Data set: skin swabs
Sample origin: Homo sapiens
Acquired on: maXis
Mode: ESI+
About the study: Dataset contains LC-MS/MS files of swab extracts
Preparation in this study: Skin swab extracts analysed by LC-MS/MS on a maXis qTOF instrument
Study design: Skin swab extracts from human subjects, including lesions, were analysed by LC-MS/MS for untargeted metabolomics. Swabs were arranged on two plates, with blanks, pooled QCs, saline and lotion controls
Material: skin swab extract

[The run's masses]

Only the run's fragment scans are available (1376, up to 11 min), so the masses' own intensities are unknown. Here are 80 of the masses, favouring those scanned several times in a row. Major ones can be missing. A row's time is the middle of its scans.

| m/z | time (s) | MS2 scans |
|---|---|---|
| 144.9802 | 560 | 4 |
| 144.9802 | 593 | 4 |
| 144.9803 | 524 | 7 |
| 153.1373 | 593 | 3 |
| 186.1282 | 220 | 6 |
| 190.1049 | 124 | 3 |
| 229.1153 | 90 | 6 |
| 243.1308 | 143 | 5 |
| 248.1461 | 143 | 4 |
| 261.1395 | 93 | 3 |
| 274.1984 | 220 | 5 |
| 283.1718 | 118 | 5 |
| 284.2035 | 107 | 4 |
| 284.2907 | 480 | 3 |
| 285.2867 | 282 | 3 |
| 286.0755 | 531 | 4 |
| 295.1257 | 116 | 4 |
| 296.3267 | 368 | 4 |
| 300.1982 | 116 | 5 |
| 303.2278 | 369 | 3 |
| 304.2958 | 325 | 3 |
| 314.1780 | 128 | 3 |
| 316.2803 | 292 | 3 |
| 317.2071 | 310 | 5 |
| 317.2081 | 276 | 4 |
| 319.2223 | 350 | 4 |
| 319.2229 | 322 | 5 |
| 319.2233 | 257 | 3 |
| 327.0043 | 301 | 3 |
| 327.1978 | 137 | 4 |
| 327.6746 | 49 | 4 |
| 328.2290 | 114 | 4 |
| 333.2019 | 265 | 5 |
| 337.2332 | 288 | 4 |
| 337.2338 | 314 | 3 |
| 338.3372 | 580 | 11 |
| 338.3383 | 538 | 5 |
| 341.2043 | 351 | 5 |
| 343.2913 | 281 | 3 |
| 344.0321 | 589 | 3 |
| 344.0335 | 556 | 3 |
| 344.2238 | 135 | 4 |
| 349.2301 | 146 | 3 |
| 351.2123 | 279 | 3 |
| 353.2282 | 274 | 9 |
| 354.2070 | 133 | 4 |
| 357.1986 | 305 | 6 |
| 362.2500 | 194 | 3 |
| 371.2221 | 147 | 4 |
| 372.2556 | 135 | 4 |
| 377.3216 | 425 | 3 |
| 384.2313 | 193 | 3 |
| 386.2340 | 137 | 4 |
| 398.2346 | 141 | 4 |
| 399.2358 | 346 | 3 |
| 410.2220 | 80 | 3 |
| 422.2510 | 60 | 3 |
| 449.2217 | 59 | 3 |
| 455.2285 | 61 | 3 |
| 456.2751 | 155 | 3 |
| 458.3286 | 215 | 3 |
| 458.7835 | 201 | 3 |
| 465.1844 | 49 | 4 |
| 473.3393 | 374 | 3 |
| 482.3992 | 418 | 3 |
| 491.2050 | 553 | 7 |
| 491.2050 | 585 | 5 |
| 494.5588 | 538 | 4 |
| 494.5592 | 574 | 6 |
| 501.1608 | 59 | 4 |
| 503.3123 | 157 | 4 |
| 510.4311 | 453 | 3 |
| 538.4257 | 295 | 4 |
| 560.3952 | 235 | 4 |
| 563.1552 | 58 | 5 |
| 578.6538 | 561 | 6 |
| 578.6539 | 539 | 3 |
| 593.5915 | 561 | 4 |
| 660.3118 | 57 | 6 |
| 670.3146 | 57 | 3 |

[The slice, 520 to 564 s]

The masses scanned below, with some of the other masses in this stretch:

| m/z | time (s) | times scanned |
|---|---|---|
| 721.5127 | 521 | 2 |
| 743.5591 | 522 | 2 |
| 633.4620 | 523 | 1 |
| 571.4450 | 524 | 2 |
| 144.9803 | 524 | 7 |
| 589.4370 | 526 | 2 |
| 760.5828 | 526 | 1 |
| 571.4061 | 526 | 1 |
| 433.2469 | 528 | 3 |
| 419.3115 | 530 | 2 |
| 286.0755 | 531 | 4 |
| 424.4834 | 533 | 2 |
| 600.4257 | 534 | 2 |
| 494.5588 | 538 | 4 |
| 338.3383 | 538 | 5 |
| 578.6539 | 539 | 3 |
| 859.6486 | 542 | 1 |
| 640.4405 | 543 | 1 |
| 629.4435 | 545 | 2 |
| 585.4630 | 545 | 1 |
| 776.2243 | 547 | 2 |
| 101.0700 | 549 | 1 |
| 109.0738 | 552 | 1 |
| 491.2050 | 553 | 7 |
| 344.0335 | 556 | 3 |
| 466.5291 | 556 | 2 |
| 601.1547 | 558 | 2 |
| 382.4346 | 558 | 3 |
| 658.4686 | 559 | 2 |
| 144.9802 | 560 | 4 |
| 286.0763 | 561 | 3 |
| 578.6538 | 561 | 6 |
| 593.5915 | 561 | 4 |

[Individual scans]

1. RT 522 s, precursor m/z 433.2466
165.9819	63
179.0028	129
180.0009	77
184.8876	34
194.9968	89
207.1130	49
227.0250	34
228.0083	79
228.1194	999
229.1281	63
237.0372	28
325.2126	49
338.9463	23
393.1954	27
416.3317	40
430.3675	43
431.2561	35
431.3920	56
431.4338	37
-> Tentatively Dexpanthenol, CC(C)(CO)C(O)C(=O)NCCCO or a related isomer (C9H19NO4, [2M+Na]+). Another ion of the same compound would help confirm this. Estimated probability 0.61.
Assigned peaks:
  228.1194 C9H19NNaO4+

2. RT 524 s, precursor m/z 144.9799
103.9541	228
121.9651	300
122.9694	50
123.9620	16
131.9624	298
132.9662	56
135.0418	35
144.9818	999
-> Reads as iron adduct ion (FeC3H7NO2+). Estimated probability 0.95.

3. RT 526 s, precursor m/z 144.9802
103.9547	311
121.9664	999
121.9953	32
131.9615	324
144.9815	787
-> Likely inorganic or metal-containing ion. Estimated probability 0.80.

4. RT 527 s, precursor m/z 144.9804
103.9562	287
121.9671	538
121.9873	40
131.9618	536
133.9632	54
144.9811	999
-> Likely inorganic or metal-containing ion. Estimated probability 0.80.

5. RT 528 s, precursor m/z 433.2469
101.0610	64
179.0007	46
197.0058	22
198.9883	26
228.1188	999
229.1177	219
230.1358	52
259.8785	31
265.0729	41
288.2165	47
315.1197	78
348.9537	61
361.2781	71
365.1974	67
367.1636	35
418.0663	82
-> Best ion formula, uncertain: C18H38N2NaO8+. Another ion of the same compound would help confirm this. Estimated probability 0.50.
Assigned peaks:
  101.0610 C5H9O2+
  228.1188 C9H19NNaO4+
  288.2165 C15H30NO4+

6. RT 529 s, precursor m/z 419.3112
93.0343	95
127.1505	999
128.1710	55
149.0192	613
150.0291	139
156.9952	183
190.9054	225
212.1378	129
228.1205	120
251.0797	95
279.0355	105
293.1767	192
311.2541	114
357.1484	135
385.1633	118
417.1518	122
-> The ion is C26H43O4+. This scan alone may not settle the call. Some main peaks are unassigned, so the spectrum may be mixed.

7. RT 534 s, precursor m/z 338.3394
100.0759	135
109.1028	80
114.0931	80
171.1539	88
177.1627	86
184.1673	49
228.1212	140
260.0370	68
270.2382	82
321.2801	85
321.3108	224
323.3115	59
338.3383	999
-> Best ion formula, uncertain: C22H44NO+. This scan alone may not settle the call.

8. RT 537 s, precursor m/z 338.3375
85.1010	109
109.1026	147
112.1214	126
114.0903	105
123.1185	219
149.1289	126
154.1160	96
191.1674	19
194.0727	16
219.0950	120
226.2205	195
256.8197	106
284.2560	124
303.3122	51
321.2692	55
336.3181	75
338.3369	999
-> Best ion formula, uncertain: C22H44NO+. This scan alone may not settle the call.

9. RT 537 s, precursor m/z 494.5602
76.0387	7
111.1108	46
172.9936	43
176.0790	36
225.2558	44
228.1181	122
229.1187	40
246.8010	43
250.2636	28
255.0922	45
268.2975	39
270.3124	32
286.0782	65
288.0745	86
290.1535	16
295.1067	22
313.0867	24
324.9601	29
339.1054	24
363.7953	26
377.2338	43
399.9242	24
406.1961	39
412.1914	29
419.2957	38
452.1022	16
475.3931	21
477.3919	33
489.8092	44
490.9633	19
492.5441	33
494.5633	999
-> Best ion formula, uncertain: C34H72N+. This scan alone may not settle the call.

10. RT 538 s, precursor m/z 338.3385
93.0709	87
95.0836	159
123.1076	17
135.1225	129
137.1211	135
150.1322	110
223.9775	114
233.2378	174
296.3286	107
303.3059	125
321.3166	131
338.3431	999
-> C22H44NO+; most likely C22H43NO as [M+H]+. No structure assigned. This scan alone may not settle the call. Estimated probability 0.80.
Assigned peaks:
  93.0709 C7H9+
  95.0836 C7H11+
  296.3286 C20H42N+ (loss of C2H2O)
  303.3059 C22H39+ (loss of H2O + NH3)
  321.3166 C22H41O+ (loss of NH3)
  338.3431 C22H44NO+ (precursor)

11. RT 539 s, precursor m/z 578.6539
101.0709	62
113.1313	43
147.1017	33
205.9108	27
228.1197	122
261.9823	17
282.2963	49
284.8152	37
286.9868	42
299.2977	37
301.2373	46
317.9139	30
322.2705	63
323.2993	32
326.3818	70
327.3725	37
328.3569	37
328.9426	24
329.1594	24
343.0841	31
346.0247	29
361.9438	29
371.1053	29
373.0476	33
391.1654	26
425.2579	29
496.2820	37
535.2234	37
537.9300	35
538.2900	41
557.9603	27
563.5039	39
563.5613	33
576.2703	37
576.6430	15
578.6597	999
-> Small ions: 113.1313 C8H17+, 101.0709 C4H9N2O+.

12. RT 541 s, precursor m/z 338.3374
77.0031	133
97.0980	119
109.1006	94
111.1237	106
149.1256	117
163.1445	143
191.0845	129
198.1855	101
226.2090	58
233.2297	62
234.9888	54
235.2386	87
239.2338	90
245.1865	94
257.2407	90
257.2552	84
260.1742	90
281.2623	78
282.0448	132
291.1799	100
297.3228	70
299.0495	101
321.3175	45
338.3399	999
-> Best ion formula, uncertain: C22H44NO+. This scan alone may not settle the call.

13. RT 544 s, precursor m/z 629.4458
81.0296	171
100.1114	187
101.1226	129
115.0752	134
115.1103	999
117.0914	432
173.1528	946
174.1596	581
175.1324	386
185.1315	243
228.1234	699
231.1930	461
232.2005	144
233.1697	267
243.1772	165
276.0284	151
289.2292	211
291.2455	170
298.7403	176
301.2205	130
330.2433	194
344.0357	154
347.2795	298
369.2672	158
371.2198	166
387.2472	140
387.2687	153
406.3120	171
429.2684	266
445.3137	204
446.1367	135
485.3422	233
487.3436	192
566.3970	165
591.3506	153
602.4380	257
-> Mass differences fit HCN to 602.4380. Small ions: 174.1596 C8H20N3O+, 100.1114 C6H14N+.

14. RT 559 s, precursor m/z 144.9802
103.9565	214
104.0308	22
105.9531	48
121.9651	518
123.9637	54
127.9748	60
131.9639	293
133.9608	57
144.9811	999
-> Reads as iron adduct ion (FeC3H7NO2+). This scan alone may not settle the call. Estimated probability 0.90.

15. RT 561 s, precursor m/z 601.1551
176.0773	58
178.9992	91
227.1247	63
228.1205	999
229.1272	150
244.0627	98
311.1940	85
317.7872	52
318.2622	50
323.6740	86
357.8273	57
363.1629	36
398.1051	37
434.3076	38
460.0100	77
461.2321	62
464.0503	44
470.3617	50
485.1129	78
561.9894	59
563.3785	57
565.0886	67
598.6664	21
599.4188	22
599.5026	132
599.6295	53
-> Not annotated.

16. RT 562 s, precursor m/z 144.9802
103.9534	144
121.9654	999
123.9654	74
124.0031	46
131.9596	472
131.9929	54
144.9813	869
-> Likely inorganic or metal-containing ion. Estimated probability 0.80.

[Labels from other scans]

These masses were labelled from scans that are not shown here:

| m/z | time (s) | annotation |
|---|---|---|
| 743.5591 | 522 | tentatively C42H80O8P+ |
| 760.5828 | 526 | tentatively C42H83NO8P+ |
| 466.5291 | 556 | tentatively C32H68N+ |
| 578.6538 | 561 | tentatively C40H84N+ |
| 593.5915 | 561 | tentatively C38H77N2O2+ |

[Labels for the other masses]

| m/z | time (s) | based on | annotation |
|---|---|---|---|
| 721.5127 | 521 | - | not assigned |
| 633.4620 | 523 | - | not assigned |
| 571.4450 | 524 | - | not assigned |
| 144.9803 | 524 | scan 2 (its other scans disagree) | probably an iron adduct ion |
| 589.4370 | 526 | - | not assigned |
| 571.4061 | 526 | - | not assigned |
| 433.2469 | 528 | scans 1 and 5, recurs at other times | tentatively Dexpanthenol or an isomer, C9H19NO4 [2M+Na]+ (perhaps background, or a peak's tail) |
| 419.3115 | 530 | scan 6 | probably C26H43O4+ (the spectrum may be mixed) |
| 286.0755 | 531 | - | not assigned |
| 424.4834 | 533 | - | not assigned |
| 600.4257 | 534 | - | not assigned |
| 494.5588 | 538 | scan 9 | tentatively C34H72N+ |
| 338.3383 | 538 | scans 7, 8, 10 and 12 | probably C22H43NO [M+H]+ |
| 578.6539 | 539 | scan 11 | not assigned |
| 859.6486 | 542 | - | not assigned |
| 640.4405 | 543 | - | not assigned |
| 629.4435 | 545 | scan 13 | not assigned |
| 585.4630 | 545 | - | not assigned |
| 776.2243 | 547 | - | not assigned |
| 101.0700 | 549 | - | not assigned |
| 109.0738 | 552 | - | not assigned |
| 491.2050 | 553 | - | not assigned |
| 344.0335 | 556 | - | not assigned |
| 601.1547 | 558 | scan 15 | not assigned |
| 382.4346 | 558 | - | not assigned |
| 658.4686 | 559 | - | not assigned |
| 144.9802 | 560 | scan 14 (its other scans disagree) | probably an iron adduct ion |
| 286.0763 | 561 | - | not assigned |